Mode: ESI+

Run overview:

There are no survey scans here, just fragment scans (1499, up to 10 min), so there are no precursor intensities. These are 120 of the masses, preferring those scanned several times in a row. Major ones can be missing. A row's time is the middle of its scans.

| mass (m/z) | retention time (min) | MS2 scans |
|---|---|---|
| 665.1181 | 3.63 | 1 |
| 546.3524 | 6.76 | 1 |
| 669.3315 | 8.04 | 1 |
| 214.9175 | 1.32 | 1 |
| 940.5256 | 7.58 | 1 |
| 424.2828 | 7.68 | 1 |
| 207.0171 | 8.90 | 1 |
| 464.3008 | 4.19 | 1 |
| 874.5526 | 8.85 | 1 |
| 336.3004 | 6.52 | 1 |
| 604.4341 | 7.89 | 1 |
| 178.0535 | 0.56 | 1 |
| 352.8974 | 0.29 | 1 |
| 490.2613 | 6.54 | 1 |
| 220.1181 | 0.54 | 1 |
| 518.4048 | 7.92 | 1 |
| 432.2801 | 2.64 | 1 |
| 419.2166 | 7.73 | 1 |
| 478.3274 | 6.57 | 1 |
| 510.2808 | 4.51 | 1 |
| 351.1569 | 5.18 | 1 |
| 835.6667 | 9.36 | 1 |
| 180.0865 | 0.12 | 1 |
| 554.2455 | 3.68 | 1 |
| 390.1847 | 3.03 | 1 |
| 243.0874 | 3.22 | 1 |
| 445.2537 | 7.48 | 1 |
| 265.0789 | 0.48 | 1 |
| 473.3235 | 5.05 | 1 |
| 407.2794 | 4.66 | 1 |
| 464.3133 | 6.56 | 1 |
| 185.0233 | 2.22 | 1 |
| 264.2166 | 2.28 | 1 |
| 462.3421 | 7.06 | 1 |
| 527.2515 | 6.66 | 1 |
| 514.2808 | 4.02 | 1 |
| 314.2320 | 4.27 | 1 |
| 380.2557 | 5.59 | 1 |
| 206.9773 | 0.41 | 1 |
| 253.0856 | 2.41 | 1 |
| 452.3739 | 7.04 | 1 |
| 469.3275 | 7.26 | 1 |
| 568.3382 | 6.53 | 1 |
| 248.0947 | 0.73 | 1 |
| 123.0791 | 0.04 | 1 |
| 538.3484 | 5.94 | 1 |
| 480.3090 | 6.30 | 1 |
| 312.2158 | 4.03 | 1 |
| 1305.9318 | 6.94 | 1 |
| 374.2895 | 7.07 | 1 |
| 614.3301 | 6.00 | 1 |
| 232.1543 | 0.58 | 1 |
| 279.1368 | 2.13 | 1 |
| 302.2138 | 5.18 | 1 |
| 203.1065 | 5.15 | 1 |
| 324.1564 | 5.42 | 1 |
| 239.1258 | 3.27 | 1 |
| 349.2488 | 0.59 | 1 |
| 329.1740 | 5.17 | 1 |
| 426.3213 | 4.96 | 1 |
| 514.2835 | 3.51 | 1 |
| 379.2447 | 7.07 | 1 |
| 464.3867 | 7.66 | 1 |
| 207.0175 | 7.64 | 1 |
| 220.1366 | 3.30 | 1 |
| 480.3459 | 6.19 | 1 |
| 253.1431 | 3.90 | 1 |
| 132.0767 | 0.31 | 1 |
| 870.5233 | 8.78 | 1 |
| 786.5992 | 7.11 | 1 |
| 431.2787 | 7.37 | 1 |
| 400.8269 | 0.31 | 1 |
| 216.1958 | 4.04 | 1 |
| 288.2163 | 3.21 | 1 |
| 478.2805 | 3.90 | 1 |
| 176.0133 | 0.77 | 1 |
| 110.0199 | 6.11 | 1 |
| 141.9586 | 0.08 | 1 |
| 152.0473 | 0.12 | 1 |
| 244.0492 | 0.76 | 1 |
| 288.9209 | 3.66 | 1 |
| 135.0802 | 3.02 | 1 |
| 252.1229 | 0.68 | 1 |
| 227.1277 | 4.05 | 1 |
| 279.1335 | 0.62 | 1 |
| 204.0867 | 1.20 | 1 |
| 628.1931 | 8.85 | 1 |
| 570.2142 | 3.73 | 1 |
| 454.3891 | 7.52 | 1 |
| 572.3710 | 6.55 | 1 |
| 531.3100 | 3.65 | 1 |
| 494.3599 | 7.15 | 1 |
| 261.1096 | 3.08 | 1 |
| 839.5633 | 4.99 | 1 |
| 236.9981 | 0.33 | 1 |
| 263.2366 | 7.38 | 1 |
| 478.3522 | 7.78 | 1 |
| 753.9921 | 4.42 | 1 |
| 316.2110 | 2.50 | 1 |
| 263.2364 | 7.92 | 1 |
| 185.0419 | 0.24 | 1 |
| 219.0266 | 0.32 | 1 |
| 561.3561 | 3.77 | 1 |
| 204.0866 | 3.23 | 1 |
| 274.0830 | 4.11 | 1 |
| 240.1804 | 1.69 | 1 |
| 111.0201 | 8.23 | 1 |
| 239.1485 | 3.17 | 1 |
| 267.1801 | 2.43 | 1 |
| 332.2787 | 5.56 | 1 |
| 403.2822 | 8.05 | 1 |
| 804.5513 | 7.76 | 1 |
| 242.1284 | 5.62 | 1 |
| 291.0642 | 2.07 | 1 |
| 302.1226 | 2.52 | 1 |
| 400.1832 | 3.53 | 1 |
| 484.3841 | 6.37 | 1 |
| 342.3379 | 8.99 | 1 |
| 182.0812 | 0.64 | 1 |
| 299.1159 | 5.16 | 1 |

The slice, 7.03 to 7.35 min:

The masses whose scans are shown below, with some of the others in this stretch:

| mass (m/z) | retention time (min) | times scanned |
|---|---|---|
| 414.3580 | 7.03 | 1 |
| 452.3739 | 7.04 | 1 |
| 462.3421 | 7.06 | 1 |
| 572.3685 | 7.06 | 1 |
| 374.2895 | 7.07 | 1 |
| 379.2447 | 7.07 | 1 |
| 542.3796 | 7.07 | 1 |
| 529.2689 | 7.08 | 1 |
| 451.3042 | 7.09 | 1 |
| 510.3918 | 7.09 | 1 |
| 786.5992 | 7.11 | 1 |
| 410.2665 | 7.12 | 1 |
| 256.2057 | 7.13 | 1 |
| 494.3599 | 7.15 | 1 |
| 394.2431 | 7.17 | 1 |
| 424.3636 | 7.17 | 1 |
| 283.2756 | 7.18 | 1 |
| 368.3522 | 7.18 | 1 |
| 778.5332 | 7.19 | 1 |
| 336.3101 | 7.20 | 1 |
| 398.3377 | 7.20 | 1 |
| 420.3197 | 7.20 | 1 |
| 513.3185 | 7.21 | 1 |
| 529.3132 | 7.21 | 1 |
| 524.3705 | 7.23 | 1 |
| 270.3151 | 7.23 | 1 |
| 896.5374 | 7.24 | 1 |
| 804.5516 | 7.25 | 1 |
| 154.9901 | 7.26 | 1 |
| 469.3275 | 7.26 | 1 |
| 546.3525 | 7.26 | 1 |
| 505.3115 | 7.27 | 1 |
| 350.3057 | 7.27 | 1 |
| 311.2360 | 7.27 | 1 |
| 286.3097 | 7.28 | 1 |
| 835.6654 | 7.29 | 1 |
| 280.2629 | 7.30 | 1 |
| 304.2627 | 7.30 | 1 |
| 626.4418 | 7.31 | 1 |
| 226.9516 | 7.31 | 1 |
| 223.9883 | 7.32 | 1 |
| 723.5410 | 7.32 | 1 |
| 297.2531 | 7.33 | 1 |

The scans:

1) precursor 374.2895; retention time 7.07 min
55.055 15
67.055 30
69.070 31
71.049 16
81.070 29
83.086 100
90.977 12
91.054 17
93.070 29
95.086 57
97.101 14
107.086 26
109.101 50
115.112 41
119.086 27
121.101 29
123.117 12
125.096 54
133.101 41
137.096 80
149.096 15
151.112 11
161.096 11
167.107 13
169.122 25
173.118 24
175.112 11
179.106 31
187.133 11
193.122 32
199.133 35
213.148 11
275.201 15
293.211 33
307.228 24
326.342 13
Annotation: Ion C20H40NO5+, likely [M+NH4]+ of C20H36O5; structure open.
Peak assignments: 55.055 C4H7+; 67.055 C5H7+; 69.070 C5H9+; 71.049 C4H7O+; 81.070 C6H9+; 83.086 C6H11+; 91.054 C7H7+; 93.070 C7H9+; 95.086 C7H11+; 97.101 C7H13+; 107.086 C8H11+; 109.101 C8H13+; 115.112 C7H15O+; 119.086 C9H11+; 121.101 C9H13+; 123.117 C9H15+; 125.096 C8H13O+; 133.101 C10H13+; 137.096 C9H13O+; 149.096 C10H13O+; 151.112 C10H15O+; 161.096 C11H13O+; 167.107 C10H15O2+; 169.122 C10H17O2+; 173.118 C9H17O3+; 175.112 C12H15O+; 179.106 C11H15O2+; 187.133 C10H19O3+; 193.122 C12H17O2+; 199.133 C11H19O3+; 213.148 C12H21O3+; 275.201 C18H27O2+; 293.211 C18H29O3+

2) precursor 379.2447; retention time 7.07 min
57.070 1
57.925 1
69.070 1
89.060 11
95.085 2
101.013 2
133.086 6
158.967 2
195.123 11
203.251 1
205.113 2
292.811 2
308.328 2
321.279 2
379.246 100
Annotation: Elutes with scan 1, and the two masses fit one molecule, C20H36O5, as [M+NH4]+ there and [M+Na]+ here. So this ion is probably C20H36NaO5+.
Peak assignments: 57.070 C4H9+; 69.070 C5H9+; 95.085 C7H11+; 195.123 C8H19O5+; 379.246 C20H36NaO5+ precursor

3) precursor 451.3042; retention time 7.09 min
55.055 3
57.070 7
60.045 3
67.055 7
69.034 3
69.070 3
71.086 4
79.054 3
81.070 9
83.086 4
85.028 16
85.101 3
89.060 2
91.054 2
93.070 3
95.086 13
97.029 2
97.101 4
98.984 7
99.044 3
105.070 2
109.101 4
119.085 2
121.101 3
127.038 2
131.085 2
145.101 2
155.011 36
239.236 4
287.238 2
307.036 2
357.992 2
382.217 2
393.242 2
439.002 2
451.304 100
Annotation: Best ion formula, uncertain: C26H43O6+. This scan alone may not settle the call.
Peak assignments: 55.055 C4H7+; 57.070 C4H9+; 67.055 C5H7+; 69.034 C4H5O+; 69.070 C5H9+; 71.086 C5H11+; 79.054 C6H7+; 81.070 C6H9+; 83.086 C6H11+; 85.028 C4H5O2+; 85.101 C6H13+; 91.054 C7H7+; 93.070 C7H9+; 95.086 C7H11+; 97.029 C5H5O2+; 97.101 C7H13+; 99.044 C5H7O2+; 105.070 C8H9+; 109.101 C8H13+; 119.085 C9H11+; 121.101 C9H13+; 127.038 C6H7O3+; 131.085 C10H11+; 145.101 C11H13+; 239.236 C16H31O+; 287.238 C20H31O+; 451.304 C26H43O6+ precursor

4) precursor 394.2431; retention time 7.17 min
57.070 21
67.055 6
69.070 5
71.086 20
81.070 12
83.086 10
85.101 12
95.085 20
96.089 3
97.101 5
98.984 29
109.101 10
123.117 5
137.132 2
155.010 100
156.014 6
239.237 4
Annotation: Best ion formula, uncertain: C19H38O6P+. What was isolated is the M+1 isotope of that ion.

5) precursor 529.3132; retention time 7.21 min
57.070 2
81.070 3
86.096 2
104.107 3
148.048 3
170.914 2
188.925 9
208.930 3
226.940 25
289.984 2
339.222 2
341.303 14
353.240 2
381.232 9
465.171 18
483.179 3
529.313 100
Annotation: Fragments with one fitting formula: 104.107 C5H14NO+, 86.096 C5H12N+, 81.070 C6H9+, 57.070 C4H9+. Formula: undetermined. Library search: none.

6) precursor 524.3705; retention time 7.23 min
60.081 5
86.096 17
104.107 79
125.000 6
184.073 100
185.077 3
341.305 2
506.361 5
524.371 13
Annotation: [M+H]+ of LPC 18:0, C26H54NO7P (rule-based lipid annotation). The spectrum gives chain length, not branching or attachment site.
Peak assignments: 60.081 C3H10N+; 86.096 C5H12N+; 104.107 C5H14NO+; 125.000 C2H6O4P+; 184.073 C5H15NO4P+; 506.361 C26H53NO6P+ loss of H2O; 524.371 C26H55NO7P+ precursor

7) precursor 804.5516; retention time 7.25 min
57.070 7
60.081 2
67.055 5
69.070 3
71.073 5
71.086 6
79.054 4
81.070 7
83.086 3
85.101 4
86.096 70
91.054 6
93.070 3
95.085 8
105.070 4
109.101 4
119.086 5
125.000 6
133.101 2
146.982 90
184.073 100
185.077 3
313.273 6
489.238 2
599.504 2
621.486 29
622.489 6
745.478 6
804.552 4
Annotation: Best ion formula, uncertain: C44H80NNaO8P+. Class: Glycerophospholipids.
Peak assignments: 57.070 C4H9+; 67.055 C5H7+; 71.086 C5H11+; 81.070 C6H9+; 86.096 C5H12N+; 91.054 C7H7+; 95.085 C7H11+; 119.086 C9H11+; 146.982 C2H5NaO4P+; 313.273 C19H37O3+; 745.478 C41H71NaO8P+ loss of C3H9N; 804.552 C44H80NNaO8P+ precursor

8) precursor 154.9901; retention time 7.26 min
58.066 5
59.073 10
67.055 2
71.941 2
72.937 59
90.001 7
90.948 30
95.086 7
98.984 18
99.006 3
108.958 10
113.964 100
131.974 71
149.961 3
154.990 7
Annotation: Reads as inorganic or metal-containing ion.

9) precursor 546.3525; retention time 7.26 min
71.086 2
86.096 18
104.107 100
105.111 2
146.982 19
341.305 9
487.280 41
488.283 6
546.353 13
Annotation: Elutes with scan 6, and the two masses fit one molecule, C26H54NO7P, as [M+H]+ there and [M+Na]+ here. That would make the ion C26H54NNaO7P+.
Peak assignments: 86.096 C5H12N+; 104.107 C5H14NO+; 146.982 C2H5NaO4P+; 341.305 C21H41O3+; 487.280 C23H45NaO7P+ loss of C3H9N; 546.353 C26H54NNaO7P+ precursor

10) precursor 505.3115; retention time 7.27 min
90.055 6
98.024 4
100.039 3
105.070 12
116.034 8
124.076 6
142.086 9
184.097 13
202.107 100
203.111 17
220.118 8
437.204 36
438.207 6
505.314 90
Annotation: Fragments with one fitting formula: 142.086 C7H12NO2+, 124.076 C7H10NO+, 116.034 C4H6NO3+, 105.070 C8H9+, 90.055 C3H8NO2+. Formula: undetermined. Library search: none.

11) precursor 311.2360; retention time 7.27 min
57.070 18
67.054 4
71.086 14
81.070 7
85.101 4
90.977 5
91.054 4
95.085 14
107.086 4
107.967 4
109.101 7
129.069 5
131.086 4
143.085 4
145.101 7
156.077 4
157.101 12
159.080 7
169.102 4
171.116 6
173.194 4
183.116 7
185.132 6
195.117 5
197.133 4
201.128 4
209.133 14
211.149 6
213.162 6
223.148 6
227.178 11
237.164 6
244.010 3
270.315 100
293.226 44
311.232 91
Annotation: Precursor loses H2O to 293.226. Fragments with one fitting formula: 171.116 C13H15+, 157.101 C12H13+, 145.101 C11H13+, 109.101 C8H13+, 95.085 C7H11+, 81.070 C6H9+, 71.086 C5H11+, 57.070 C4H9+. Formula: undetermined. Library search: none.

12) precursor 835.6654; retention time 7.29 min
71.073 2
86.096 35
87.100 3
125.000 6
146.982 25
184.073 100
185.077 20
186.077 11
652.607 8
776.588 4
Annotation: Best ion formula, uncertain: C47H93N2NaO6P+.
Peak assignments: 86.096 C5H12N+; 146.982 C2H5NaO4P+

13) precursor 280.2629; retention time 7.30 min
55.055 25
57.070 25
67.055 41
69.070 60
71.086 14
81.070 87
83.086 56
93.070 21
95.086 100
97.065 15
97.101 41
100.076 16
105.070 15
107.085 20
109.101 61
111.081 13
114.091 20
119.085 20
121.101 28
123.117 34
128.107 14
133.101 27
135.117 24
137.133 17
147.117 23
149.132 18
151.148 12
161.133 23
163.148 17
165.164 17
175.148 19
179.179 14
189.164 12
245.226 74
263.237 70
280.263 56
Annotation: Tentatively the lipid FA 18:2 amide (C18H33NO, [M+H]+).
Peak assignments: 55.055 C4H7+; 57.070 C4H9+; 67.055 C5H7+; 69.070 C5H9+; 71.086 C5H11+; 81.070 C6H9+; 83.086 C6H11+; 93.070 C7H9+; 95.086 C7H11+; 97.065 C6H9O+; 97.101 C7H13+; 100.076 C5H10NO+; 105.070 C8H9+; 107.085 C8H11+; 109.101 C8H13+; 111.081 C7H11O+; 114.091 C6H12NO+; 119.085 C9H11+; 121.101 C9H13+; 123.117 C9H15+; 128.107 C7H14NO+; 133.101 C10H13+; 135.117 C10H15+; 137.133 C10H17+; 147.117 C11H15+; 149.132 C11H17+; 151.148 C11H19+; 163.148 C12H19+; 165.164 C12H21+; 179.179 C13H23+; 245.226 C18H29+ loss of H2O + NH3; 263.237 C18H31O+ loss of NH3; 280.263 C18H34NO+ precursor

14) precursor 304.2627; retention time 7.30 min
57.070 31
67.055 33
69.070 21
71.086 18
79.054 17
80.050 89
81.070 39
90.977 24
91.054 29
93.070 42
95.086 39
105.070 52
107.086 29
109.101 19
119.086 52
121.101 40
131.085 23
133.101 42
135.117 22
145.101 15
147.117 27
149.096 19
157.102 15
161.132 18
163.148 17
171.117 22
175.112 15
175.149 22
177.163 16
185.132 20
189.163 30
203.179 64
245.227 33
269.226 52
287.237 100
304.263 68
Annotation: Probably FA 20:4 amide, C20H33NO, as [M+H]+.
Peak assignments: 57.070 C4H9+; 67.055 C5H7+; 69.070 C5H9+; 71.086 C5H11+; 79.054 C6H7+; 80.050 C5H6N+; 81.070 C6H9+; 91.054 C7H7+; 93.070 C7H9+; 95.086 C7H11+; 105.070 C8H9+; 107.086 C8H11+; 109.101 C8H13+; 119.086 C9H11+; 121.101 C9H13+; 131.085 C10H11+; 133.101 C10H13+; 135.117 C10H15+; 145.101 C11H13+; 147.117 C11H15+; 149.096 C10H13O+; 157.102 C12H13+; 161.132 C12H17+; 163.148 C12H19+; 175.112 C12H15O+; 175.149 C13H19+; 177.163 C13H21+; 189.163 C14H21+; 203.179 C15H23+; 245.227 C18H29+ loss of C2H5NO; 269.226 C20H29+ loss of H2O + NH3; 287.237 C20H31O+ loss of NH3; 304.263 C20H34NO+ precursor

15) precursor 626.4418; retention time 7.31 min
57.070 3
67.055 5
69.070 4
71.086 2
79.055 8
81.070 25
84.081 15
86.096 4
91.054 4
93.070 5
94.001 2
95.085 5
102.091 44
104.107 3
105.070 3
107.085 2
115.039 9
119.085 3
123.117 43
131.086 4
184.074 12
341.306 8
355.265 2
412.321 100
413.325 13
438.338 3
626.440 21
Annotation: Candidate ion formulas, none certain: C38H60NO6+ 0.79. Under C38H60NO6+: fragments: 412.321 C27H42NO2+, 341.306 C21H41O3+, 131.086 C10H11+, 123.117 C9H15+, 115.039 C5H7O3+, 95.085 C7H11+, 93.070 C7H9+, 91.054 C7H7+, 81.070 C6H9+, 79.055 C6H7+, 67.055 C5H7+. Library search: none.

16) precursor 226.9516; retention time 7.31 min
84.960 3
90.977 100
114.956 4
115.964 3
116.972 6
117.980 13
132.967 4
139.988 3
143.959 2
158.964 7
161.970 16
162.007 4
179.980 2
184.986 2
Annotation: Reads as salt cluster ion.

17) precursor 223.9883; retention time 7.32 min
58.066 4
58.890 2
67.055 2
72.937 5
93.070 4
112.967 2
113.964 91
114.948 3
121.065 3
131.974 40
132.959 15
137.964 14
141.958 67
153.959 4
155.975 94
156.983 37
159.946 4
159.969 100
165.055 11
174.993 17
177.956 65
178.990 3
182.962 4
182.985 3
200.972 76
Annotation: Reads as inorganic or metal-containing ion.

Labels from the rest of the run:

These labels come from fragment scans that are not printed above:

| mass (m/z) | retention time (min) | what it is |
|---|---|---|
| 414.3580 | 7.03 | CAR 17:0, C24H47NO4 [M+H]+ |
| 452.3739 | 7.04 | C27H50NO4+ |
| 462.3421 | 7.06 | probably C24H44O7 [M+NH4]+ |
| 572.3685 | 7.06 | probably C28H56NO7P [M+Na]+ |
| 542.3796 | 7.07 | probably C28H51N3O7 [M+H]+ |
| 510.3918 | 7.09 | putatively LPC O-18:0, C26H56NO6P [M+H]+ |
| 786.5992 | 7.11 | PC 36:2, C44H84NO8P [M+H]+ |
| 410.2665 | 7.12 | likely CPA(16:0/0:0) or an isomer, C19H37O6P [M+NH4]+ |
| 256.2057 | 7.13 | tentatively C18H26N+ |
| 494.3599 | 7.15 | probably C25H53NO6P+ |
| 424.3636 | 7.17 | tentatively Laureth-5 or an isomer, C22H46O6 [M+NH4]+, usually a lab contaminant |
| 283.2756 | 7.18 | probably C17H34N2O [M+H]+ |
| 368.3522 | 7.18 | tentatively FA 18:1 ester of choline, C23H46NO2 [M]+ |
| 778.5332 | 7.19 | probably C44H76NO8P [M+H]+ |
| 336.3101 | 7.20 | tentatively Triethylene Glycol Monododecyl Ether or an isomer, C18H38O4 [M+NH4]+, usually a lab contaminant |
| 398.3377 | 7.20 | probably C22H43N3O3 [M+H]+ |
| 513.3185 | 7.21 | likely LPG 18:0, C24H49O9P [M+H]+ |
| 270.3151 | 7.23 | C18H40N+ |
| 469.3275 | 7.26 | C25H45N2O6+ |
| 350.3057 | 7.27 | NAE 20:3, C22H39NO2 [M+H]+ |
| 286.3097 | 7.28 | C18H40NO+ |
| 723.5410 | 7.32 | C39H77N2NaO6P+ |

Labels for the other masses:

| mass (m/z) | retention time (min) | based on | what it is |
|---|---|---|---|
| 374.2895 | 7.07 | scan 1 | probably C20H36O5 [M+NH4]+ |
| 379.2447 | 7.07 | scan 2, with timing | probably [M+Na]+ of the molecule that gives 374.2895 (C20H36O5) |
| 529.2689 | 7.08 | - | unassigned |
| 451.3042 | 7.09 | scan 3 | tentatively C26H43O6+ |
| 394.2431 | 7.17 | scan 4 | perhaps an isotope peak of C19H38O6P+ |
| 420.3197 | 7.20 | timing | probably [M+Na]+ of the molecule that gives 398.3377 (C22H43N3O3) |
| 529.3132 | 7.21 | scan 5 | unassigned |
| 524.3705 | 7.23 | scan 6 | LPC 18:0, C26H54NO7P [M+H]+ |
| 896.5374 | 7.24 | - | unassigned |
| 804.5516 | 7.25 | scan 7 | tentatively C44H80NNaO8P+ |
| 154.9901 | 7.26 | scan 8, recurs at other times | probably an inorganic or metal-containing ion (perhaps background, or a peak's tail) |
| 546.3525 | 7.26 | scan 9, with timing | probably [M+Na]+ of the molecule that gives 524.3705 (LPC 18:0) |
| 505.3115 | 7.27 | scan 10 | unassigned |
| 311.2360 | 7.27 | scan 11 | unassigned |
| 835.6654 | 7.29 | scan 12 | tentatively C47H93N2NaO6P+ |
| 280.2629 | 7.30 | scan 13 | tentatively FA 18:2 amide, C18H33NO [M+H]+ |
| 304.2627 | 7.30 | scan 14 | likely FA 20:4 amide, C20H33NO [M+H]+ |
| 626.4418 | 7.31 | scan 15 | unassigned |
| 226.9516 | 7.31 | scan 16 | probably a salt cluster ion |
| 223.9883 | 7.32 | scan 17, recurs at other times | probably an inorganic or metal-containing ion (perhaps background, or a peak's tail) |
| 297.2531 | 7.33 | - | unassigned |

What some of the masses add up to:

- At 7.07 min, 2 masses probably come from one molecule, C20H36O5: 374.2895 [M+NH4]+ and 379.2447 [M+Na]+.
- At 7.20 min, 2 masses probably come from one molecule, C22H43N3O3: 398.3377 [M+H]+ and 420.3197 [M+Na]+.
- At 7.23 min, 2 masses probably come from one molecule, LPC 18:0 (C26H54NO7P): 524.3705 [M+H]+ and 546.3525 [M+Na]+.